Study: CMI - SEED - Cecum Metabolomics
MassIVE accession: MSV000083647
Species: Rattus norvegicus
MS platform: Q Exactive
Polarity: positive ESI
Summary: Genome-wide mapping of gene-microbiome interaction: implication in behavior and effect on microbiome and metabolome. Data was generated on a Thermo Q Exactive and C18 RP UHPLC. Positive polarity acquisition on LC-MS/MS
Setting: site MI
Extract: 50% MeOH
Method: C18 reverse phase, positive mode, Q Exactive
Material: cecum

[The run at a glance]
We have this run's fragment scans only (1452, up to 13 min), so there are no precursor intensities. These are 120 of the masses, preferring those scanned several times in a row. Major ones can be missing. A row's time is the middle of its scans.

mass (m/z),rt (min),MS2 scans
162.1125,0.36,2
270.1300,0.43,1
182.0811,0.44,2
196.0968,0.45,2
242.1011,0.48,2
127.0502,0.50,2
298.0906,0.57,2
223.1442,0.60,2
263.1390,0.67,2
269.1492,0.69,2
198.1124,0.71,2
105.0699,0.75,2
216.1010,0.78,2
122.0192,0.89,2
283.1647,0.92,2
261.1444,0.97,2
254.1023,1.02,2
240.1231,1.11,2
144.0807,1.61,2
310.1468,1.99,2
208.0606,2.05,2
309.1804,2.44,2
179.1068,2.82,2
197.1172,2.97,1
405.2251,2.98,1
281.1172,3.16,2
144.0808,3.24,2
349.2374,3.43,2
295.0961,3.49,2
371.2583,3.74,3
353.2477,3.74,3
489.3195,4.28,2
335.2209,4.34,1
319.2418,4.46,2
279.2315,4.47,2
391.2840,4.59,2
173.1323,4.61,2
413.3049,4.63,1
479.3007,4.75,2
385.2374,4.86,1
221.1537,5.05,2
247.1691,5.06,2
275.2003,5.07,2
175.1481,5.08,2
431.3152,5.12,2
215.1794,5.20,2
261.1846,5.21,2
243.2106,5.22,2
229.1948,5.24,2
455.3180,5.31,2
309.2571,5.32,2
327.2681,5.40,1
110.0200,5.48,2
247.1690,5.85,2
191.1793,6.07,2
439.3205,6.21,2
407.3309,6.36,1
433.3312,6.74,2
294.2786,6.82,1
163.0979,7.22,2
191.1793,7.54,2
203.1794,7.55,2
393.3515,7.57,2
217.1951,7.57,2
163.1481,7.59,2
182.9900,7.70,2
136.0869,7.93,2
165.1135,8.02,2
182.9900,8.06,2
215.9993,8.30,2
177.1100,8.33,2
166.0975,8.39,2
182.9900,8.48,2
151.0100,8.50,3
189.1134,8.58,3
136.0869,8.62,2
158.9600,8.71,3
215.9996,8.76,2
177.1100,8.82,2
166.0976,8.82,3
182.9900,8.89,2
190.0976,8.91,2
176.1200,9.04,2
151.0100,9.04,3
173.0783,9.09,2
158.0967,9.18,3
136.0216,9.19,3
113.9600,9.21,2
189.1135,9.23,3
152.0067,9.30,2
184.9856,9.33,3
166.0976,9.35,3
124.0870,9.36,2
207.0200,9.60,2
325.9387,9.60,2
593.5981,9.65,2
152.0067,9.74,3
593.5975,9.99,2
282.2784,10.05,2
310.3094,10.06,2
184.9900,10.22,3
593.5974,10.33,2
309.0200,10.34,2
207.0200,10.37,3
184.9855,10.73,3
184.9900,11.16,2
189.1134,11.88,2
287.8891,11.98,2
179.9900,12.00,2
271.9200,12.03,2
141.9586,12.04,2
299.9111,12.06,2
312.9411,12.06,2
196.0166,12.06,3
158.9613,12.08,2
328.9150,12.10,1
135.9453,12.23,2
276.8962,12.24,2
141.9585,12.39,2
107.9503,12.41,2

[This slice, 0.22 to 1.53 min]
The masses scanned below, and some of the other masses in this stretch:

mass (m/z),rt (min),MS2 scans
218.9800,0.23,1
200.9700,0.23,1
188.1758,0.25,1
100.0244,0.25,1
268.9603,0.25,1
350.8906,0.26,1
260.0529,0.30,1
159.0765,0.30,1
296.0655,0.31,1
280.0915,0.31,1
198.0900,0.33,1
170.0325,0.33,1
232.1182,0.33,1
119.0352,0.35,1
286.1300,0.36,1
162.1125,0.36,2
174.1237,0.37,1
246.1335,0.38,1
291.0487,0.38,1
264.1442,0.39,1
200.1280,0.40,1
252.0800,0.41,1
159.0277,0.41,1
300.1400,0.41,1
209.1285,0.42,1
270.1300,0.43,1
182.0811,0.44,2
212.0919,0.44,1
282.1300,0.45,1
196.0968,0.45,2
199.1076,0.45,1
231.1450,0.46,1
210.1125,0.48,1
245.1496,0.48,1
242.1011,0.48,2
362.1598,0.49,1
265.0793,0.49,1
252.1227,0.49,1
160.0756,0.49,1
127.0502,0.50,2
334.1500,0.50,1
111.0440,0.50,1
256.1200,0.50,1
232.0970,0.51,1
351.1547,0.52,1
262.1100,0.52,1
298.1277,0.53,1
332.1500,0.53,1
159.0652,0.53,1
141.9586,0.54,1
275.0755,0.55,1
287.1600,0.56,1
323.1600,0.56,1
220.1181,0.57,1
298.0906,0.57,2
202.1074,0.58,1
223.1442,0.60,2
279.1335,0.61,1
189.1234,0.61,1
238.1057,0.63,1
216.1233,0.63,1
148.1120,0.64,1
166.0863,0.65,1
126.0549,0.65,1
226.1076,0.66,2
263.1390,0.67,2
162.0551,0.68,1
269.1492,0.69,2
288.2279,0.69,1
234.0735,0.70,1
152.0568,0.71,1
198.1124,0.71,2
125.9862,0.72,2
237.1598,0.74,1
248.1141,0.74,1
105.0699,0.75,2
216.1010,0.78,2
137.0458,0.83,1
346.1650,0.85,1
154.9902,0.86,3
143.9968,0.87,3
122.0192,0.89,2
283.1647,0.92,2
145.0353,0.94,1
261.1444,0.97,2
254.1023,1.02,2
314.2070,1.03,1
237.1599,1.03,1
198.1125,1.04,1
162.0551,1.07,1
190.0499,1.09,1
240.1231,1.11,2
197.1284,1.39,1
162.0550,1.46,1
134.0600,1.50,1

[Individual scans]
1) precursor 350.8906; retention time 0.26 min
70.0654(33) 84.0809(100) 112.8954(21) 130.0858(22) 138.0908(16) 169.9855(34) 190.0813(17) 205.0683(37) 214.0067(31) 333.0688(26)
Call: Low-mass fragments fit 84.0809 C5H10N+, 70.0654 C4H8N+.

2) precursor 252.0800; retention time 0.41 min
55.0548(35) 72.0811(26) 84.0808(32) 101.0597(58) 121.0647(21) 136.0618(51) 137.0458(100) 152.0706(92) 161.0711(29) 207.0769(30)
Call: Low-mass fragments fit 152.0706 C8H10NO2+, 121.0647 C8H9O+, 84.0808 C5H10N+, 72.0811 C4H10N+, 55.0548 C4H7+.

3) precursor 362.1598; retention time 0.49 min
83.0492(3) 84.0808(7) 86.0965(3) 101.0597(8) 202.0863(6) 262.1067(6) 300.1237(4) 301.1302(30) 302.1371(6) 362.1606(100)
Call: The ion is best explained as C19H24NO6+.
Fragment ions:
  362.1606 C19H24NO6+ precursor
  301.1302 C17H19NO4+•
  300.1237 C17H18NO4+
  262.1067 C14H16NO4+
  202.0863 C12H12NO2+
  101.0597 C5H9O2+
  86.0965 C5H12N+
  84.0808 C5H10N+
  83.0492 C5H7O+

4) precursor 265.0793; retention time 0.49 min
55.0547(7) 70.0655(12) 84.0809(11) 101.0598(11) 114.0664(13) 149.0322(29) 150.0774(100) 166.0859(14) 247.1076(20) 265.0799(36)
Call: Composition C10H14N2NaO5+; not identified further.

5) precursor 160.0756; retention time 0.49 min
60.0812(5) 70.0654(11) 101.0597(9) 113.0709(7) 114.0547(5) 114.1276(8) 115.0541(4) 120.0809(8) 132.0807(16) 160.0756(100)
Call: Ion C10H10NO+, likely [M+H]+ of C10H9NO; structure open.

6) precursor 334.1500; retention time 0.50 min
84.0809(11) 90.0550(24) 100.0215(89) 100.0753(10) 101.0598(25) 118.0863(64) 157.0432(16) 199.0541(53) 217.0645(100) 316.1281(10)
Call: Low-mass fragments fit 118.0863 C5H12NO2+, 101.0598 C5H9O2+, 90.0550 C3H8NO2+, 84.0809 C5H10N+.

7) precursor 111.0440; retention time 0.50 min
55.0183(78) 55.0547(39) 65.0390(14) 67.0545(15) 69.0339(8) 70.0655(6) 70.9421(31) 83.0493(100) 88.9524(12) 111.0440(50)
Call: Composition C6H7O2+; not identified further. Estimated probability 1.00.
Fragment ions:
  111.0440 C6H7O2+ precursor
  83.0493 C5H7O+
  69.0339 C4H5O+
  67.0545 C5H7+
  65.0390 C5H5+
  55.0547 C4H7+
  55.0183 C3H3O+

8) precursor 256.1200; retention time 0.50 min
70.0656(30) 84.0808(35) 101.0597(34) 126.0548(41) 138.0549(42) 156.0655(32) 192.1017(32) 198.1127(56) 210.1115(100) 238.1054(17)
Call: Low-mass fragments fit 84.0808 C5H10N+, 70.0656 C4H8N+.

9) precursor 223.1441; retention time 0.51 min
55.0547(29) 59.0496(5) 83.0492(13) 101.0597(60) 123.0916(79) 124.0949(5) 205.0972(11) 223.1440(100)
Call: Tentative composition C12H19N2O2+. Estimated probability 0.84.
Fragment ions:
  223.1440 C12H19N2O2+ precursor
  123.0916 C7H11N2+
  101.0597 C5H9O2+
  83.0492 C5H7O+
  59.0496 C3H7O+
  55.0547 C4H7+

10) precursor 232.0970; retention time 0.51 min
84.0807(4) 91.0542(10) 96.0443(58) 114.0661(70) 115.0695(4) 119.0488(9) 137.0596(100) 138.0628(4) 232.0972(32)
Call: Tentative composition C13H14NO3+. Estimated probability 0.58.
Fragment ions:
  232.0972 C13H14NO3+ precursor
  137.0596 C8H9O2+
  119.0488 C8H7O+
  96.0443 C5H6NO+
  91.0542 C7H7+
Candidates for C13H14NO3 [M]+, with the chance of each:
  Oc1ccc[n+](CCc2ccc(O)c(O)c2)c1 (in silico), p=18%
  something else, p=82%

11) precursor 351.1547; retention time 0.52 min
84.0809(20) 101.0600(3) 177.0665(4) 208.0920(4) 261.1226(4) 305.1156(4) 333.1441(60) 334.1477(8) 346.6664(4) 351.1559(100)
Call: Tentative composition C17H23N2O6+. Estimated probability 0.64.
Fragment ions:
  351.1559 C17H23N2O6+ precursor
  333.1441 C17H21N2O5+
  261.1226 C14H17N2O3+
  177.0665 C9H9N2O2+
  101.0600 C5H9O2+
  84.0809 C5H10N+

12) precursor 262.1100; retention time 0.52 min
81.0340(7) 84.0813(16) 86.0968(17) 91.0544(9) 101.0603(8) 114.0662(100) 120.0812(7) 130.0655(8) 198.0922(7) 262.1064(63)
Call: Low-mass fragments fit 130.0655 C9H8N+, 120.0812 C8H10N+, 101.0603 C5H9O2+, 91.0544 C7H7+, 86.0968 C5H12N+, 84.0813 C5H10N+, 81.0340 C5H5O+.

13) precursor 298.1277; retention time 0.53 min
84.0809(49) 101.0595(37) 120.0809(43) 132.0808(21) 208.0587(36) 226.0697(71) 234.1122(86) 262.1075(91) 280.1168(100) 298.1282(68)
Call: Tentative composition C14H20NO6+. Estimated probability 0.69.
Fragment ions:
  298.1282 C14H20NO6+ precursor
  280.1168 C14H18NO5+
  262.1075 C14H16NO4+
  234.1122 C13H16NO3+
  132.0808 C9H10N+
  120.0809 C8H10N+
  101.0595 C5H9O2+
  84.0809 C5H10N+

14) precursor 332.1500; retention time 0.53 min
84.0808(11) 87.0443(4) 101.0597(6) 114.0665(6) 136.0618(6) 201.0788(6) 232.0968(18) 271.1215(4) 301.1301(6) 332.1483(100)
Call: Composition C18H22NO5+; not identified further. This scan alone may not settle the call. Estimated probability 0.92.
Fragment ions:
  332.1483 C18H22NO5+ precursor
  301.1301 C17H19NO4+•
  271.1215 C16H17NO3+•
  232.0968 C13H14NO3+
  201.0788 C12H11NO2+•
  101.0597 C5H9O2+
  87.0443 C4H7O2+
  84.0808 C5H10N+

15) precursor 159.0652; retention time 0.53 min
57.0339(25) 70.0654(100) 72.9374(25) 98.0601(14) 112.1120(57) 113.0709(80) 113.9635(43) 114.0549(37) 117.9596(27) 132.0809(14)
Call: Low-mass fragments fit 114.0549 C5H8NO2+, 113.0709 C5H9N2O+, 98.0601 C5H8NO+, 57.0339 C3H5O+.

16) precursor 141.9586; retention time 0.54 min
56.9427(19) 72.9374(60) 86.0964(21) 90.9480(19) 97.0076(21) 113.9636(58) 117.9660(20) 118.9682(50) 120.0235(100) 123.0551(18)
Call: Reads as inorganic or metal-containing ion. Estimated probability 0.80.

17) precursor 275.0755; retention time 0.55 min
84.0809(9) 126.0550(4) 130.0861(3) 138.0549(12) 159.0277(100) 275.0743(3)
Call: [M+Na]+ of C10H12N4O4; a weak lead is Deoxyinosine, O=c1[nH]cnc2c1ncn2C1CC(O)C(CO)O1 or something close to it. Estimated probability 0.63. Class: Purine nucleosides.
Fragment ions:
  275.0743 C10H12N4NaO4+ precursor
  159.0277 C5H4N4NaO+
  138.0549 C7H8NO2+
  126.0550 C6H8NO2+
  84.0809 C5H10N+
Candidates for C10H12N4O4 [M+Na]+, with the chance of each:
  Deoxyinosine, O=c1[nH]cnc2c1ncn2C1CC(O)C(CO)O1, p=49%
  something else, p=51%

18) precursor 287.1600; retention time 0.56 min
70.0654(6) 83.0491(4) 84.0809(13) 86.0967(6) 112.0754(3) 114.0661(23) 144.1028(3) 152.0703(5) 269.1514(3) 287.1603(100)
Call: Tentative composition C13H23N2O5+. This ion alone may not settle the call. Estimated probability 0.86.
Fragment ions:
  287.1603 C13H23N2O5+ precursor
  152.0703 C8H10NO2+
  144.1028 C7H14NO2+
  112.0754 C6H10NO+
  86.0967 C5H12N+
  84.0809 C5H10N+
  83.0491 C5H7O+
  70.0654 C4H8N+

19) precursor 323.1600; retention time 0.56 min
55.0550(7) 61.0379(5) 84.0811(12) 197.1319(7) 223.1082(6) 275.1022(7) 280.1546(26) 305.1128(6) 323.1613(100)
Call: Precursor loses HNCO to 280.1546. Ranked ion formulas (unconfirmed): C16H23N2O5+, score 0.79. Top candidate: [M+H]+ of C16H22N2O5. If C16H23N2O5+: assigned ions: 280.1546 C15H22NO4+, 275.1022 C14H15N2O4+, 223.1082 C11H15N2O3+, 197.1319 C15H17+, 84.0811 C5H10N+, 55.0550 C4H7+.

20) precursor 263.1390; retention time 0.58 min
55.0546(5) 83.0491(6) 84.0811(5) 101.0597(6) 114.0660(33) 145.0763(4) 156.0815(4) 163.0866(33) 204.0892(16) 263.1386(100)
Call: Composition C14H19N2O3+; not identified further. This scan alone may not settle the call. Estimated probability 0.95.
Fragment ions:
  263.1386 C14H19N2O3+ precursor
  204.0892 C11H12N2O2+•
  163.0866 C9H11N2O+
  156.0815 C11H10N+
  145.0763 C9H9N2+
  101.0597 C5H9O2+
  84.0811 C5H10N+
  83.0491 C5H7O+
  55.0546 C4H7+

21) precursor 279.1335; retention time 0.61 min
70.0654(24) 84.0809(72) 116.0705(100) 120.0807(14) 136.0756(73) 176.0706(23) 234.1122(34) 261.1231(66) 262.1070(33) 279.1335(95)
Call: Ion C14H19N2O4+, likely [M+H]+ of C14H18N2O4; structure open. Estimated probability 0.94. Class: Carboxylic acids and derivatives.
Fragment ions:
  279.1335 C14H19N2O4+ precursor
  262.1070 C14H16NO4+
  261.1231 C14H17N2O3+
  234.1122 C13H16NO3+
  176.0706 C10H10NO2+
  136.0756 C8H10NO+
  120.0807 C8H10N+
  116.0705 C5H10NO2+
  84.0809 C5H10N+
  70.0654 C4H8N+

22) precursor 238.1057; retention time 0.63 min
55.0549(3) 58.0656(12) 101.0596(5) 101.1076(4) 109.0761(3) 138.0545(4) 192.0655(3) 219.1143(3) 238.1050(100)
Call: Low-mass fragments fit 109.0761 C6H9N2+, 101.1076 C5H13N2+, 101.0596 C5H9O2+, 58.0656 C3H8N+, 55.0549 C4H7+.

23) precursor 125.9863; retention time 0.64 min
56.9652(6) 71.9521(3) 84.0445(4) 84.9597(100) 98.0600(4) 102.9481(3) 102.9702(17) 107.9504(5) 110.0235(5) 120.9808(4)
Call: Likely calcium adduct ion: CaC3H4NO2+. Estimated probability 0.65.

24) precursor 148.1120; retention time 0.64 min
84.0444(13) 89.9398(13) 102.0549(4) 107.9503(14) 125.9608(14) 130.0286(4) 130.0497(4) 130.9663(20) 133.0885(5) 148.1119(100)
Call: Tentative composition C10H14N+. This ion alone may not settle the call.

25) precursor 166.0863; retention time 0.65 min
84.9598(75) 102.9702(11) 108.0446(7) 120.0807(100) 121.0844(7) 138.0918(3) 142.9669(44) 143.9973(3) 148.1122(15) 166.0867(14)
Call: Likely Phenylalanine, NC(Cc1ccccc1)C(=O)O (C9H11NO2, [M+H]+). Some main peaks are unassigned, so the spectrum may be mixed.

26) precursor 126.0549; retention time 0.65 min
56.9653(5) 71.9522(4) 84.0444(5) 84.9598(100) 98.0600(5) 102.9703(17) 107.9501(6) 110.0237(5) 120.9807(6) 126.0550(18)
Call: Composition C6H8NO2+; not identified further. Some main peaks are unassigned, so the spectrum may be mixed.

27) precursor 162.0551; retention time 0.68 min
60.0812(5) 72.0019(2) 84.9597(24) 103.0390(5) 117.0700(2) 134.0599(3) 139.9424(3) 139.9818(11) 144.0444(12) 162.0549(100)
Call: Composition C9H8NO2+; not identified further.

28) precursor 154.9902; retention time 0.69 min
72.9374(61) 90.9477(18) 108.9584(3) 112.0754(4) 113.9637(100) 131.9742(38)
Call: Reads as inorganic or metal-containing ion. Estimated probability 0.80.

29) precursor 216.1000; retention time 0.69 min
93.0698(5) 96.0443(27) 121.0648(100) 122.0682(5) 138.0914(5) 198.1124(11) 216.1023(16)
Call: Ion C13H14NO2+, likely [M+H]+ of C13H13NO2; structure open. Estimated probability 0.86.
Fragment ions:
  216.1023 C13H14NO2+ precursor
  121.0648 C8H9O+
  96.0443 C5H6NO+
  93.0698 C7H9+

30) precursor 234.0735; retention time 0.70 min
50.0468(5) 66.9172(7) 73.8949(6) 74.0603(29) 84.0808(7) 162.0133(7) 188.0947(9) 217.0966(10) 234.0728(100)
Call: Tentative composition C10H13NNaO4+. This ion alone may not settle the call.

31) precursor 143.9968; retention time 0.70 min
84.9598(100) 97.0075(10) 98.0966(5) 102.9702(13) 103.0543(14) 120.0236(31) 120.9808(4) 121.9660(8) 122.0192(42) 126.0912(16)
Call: Reads as inorganic or metal-containing ion. This scan alone may not settle the call. Estimated probability 0.78.

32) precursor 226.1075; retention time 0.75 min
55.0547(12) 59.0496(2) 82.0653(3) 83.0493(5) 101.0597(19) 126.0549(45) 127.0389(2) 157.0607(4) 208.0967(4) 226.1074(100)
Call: Tentative composition C11H16NO4+. Estimated probability 0.63.
Fragment ions:
  226.1074 C11H16NO4+ precursor
  208.0967 C11H14NO3+
  127.0389 C6H7O3+
  126.0549 C6H8NO2+
  101.0597 C5H9O2+
  83.0493 C5H7O+
  82.0653 C5H8N+
  55.0547 C4H7+
Candidates for C11H15NO4 [M+H]+, with the chance of each:
  5-(3-hydroxy-2-methyl-4-oxo-1-pyridinyl)pentanoic acid, Cc1c(O)c(=O)ccn1CCCCC(=O)O, p=35%
  something else, p=65%

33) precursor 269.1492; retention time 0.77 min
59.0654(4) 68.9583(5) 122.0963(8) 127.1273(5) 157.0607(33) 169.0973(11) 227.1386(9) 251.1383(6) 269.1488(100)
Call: Tentative composition C13H21N2O4+. Estimated probability 0.51.
Fragment ions:
  269.1488 C13H21N2O4+ precursor
  251.1383 C13H19N2O3+
  227.1386 C11H19N2O3+
  169.0973 C8H13N2O2+
  157.0607 C6H9N2O3+
  122.0963 C8H12N+

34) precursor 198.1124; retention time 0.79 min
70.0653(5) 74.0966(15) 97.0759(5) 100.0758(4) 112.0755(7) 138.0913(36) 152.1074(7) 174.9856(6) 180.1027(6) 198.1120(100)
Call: Composition C10H16NO3+; not identified further. Estimated probability 1.00.
Fragment ions:
  198.1120 C10H16NO3+ precursor
  180.1027 C10H14NO2+
  152.1074 C9H14NO+
  138.0913 C8H12NO+
  112.0755 C6H10NO+
  100.0758 C5H10NO+
  74.0966 C4H12N+
  70.0653 C4H8N+

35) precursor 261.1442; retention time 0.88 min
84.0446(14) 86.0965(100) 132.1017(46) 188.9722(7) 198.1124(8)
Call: Ion C11H21N2O5+, likely [M+H]+ of C11H20N2O5; structure open. Estimated probability 0.99. Class: Carboxylic acids and derivatives.
Fragment ions:
  198.1124 C10H16NO3+
  132.1017 C6H14NO2+
  86.0965 C5H12N+
  84.0446 C4H6NO+
Candidates for C11H20N2O5 [M+H]+, with the chance of each:
  gamma-Glutamylleucine, CC(C)CC(NC(=O)CCC(N)C(=O)O)C(=O)O, p=19%
  gamma-Glu-Ile, CCC(C)C(NC(=O)CCC(N)C(=O)O)C(=O)O, p=11%
  Glu-Leu, CC(C)CC(NC(=O)C(N)CCC(=O)O)C(=O)O, p=9%
  something else, p=61%

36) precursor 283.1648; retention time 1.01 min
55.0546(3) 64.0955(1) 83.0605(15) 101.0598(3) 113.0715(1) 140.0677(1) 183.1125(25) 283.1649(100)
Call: Tentative composition C14H23N2O4+. Estimated probability 0.62.
Fragment ions:
  283.1649 C14H23N2O4+ precursor
  183.1125 C9H15N2O2+
  113.0715 C5H9N2O+
  101.0598 C5H9O2+
  83.0605 C4H7N2+
  55.0546 C4H7+
Candidates for C14H23N2O4 [M]+, with the chance of each:
  Cc1n(CCCCC(=O)O)cc[n+]1CCCCC(=O)O (in silico), p=16%
  something else, p=84%

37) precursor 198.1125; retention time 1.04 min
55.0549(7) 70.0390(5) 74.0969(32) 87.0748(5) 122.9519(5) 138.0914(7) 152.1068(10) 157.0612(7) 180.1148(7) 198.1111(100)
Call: Composition C10H16NO3+; not identified further. Estimated probability 0.95.
Fragment ions:
  198.1111 C10H16NO3+ precursor
  152.1068 C9H14NO+
  138.0914 C8H12NO+
  74.0969 C4H12N+
  55.0549 C4H7+
Candidates for C10H15NO3 [M+H]+, with the chance of each:
  1,7-octadienoylglycine, C=CCCCCC(C=O)=NCC(=O)O, p=11%
  1,4,4-triethylpyrrolidine-2,3,5-trione, CCN1C(=O)C(=O)C(CC)(CC)C1=O, p=3%
  something else, p=86%

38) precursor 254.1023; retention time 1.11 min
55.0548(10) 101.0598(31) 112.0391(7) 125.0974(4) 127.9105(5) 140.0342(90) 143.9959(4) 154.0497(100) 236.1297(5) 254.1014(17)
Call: Composition C12H16NO5+; not identified further. Estimated probability 0.99. Class: Pyridines and derivatives.
Fragment ions:
  254.1014 C12H16NO5+ precursor
  154.0497 C7H8NO3+
  140.0342 C6H6NO3+
  112.0391 C5H6NO2+
  101.0598 C5H9O2+
  55.0548 C4H7+

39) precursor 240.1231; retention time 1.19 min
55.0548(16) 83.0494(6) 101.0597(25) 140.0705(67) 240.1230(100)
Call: Composition C12H18NO4+; not identified further. Estimated probability 0.99.
Fragment ions:
  240.1230 C12H18NO4+ precursor
  140.0705 C7H10NO2+
  101.0597 C5H9O2+
  83.0494 C5H7O+
  55.0548 C4H7+

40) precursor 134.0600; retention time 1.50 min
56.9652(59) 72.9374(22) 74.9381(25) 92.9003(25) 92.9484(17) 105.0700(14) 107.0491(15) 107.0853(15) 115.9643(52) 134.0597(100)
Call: Tentative composition C8H8NO+. May be an in-source fragment.

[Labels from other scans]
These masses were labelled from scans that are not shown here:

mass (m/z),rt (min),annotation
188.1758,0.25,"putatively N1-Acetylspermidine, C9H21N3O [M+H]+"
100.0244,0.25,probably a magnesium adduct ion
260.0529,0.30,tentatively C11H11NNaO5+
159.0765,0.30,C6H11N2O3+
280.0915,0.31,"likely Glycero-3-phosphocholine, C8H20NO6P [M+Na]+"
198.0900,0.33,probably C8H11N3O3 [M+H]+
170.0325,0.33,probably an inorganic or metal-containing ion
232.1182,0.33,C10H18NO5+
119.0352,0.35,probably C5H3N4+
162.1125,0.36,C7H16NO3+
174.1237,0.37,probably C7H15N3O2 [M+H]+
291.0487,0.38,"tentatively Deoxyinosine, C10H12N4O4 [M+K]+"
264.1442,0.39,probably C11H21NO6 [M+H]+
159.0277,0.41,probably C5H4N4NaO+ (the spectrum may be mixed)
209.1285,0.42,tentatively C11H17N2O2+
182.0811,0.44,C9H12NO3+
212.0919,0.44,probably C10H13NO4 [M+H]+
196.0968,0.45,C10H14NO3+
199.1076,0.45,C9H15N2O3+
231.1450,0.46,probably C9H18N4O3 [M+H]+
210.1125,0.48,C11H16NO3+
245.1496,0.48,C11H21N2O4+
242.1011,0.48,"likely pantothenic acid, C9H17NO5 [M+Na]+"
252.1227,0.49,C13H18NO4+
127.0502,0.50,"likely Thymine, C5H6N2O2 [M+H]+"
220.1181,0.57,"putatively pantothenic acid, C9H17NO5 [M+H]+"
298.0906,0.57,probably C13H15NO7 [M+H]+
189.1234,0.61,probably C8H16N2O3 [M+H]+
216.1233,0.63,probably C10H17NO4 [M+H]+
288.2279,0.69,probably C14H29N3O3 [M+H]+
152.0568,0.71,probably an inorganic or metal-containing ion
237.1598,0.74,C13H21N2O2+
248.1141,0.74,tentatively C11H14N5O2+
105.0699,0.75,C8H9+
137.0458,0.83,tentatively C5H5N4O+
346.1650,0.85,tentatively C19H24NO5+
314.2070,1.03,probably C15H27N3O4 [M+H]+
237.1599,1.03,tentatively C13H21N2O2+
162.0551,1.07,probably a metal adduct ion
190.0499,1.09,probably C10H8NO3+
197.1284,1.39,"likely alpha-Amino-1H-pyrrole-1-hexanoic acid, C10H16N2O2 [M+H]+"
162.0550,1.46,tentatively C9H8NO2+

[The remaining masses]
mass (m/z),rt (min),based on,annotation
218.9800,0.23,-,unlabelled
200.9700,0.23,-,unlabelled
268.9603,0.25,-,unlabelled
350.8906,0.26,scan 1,unlabelled
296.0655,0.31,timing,probably [M+K]+ of the molecule that gives 280.0915 (likely Glycero-3-phosphocholine)
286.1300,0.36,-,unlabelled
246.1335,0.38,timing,probably [M+H-H2O]+ of the molecule that gives 264.1442 (C11H21NO6)
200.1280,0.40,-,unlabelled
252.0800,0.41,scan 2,unlabelled
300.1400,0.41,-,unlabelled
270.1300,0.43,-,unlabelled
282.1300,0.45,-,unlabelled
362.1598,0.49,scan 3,C19H24NO6+
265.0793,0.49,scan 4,probably C10H14N2NaO5+
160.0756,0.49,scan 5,probably C10H9NO [M+H]+
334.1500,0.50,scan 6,unlabelled
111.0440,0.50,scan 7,C6H7O2+
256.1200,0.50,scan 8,unlabelled
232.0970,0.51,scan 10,tentatively C13H14NO3+
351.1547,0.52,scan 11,tentatively C17H23N2O6+
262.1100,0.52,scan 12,unlabelled
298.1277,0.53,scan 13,tentatively C14H20NO6+
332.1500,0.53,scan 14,probably C18H22NO5+
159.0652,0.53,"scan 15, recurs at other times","unlabelled (perhaps background, or a peak's tail)"
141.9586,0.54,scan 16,probably an inorganic or metal-containing ion
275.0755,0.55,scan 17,"tentatively Deoxyinosine or an isomer, C10H12N4O4 [M+Na]+"
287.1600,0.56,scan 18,tentatively C13H23N2O5+
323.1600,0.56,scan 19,unlabelled
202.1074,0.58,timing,probably [M+H-H2O]+ of the molecule that gives 220.1181 (putatively pantothenic acid)
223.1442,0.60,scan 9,tentatively C12H19N2O2+
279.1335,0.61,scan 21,probably C14H18N2O4 [M+H]+
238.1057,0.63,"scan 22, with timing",probably [M+Na]+ of the molecule that gives 216.1233 (C10H17NO4)
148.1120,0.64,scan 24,tentatively C10H14N+
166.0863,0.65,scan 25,"likely Phenylalanine, C9H11NO2 [M+H]+ (the spectrum may be mixed)"
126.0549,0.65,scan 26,probably C6H8NO2+ (the spectrum may be mixed)
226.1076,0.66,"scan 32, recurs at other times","tentatively C11H16NO4+ (perhaps background, or a peak's tail)"
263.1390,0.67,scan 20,probably C14H19N2O3+
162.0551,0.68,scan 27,probably C9H8NO2+
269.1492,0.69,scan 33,tentatively C13H21N2O4+
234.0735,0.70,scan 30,tentatively C10H13NNaO4+
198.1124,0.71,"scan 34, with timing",probably [M+H-H2O]+ of the molecule that gives 216.1233 (C10H17NO4)
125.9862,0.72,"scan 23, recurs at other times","probably a calcium adduct ion (perhaps background, or a peak's tail)"
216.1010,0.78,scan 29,probably C13H13NO2 [M+H]+
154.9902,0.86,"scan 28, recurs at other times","probably an inorganic or metal-containing ion (perhaps background, or a peak's tail)"
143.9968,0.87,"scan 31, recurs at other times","probably an inorganic or metal-containing ion (perhaps background, or a peak's tail)"
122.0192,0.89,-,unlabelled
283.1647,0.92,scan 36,tentatively C14H23N2O4+
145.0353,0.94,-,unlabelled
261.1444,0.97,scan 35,probably C11H20N2O5 [M+H]+
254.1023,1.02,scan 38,C12H16NO5+
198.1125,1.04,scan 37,C10H16NO3+
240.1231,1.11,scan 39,C12H18NO4+
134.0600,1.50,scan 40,tentatively C8H8NO+

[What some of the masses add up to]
- At 0.31 min, 2 masses probably come from one molecule, likely Glycero-3-phosphocholine (C8H20NO6P): 280.0915 [M+Na]+ and 296.0655 [M+K]+.
- At 0.39 min, 2 masses probably come from one molecule, C11H21NO6: 264.1442 [M+H]+ and 246.1335 [M+H-H2O]+.
- At 0.57 min, 2 masses probably come from one molecule, putatively pantothenic acid (C9H17NO5): 220.1181 [M+H]+ and 202.1074 [M+H-H2O]+.
- At 0.63 min, 3 masses probably come from one molecule, C10H17NO4: 216.1233 [M+H]+, 238.1057 [M+Na]+ and 198.1124 [M+H-H2O]+.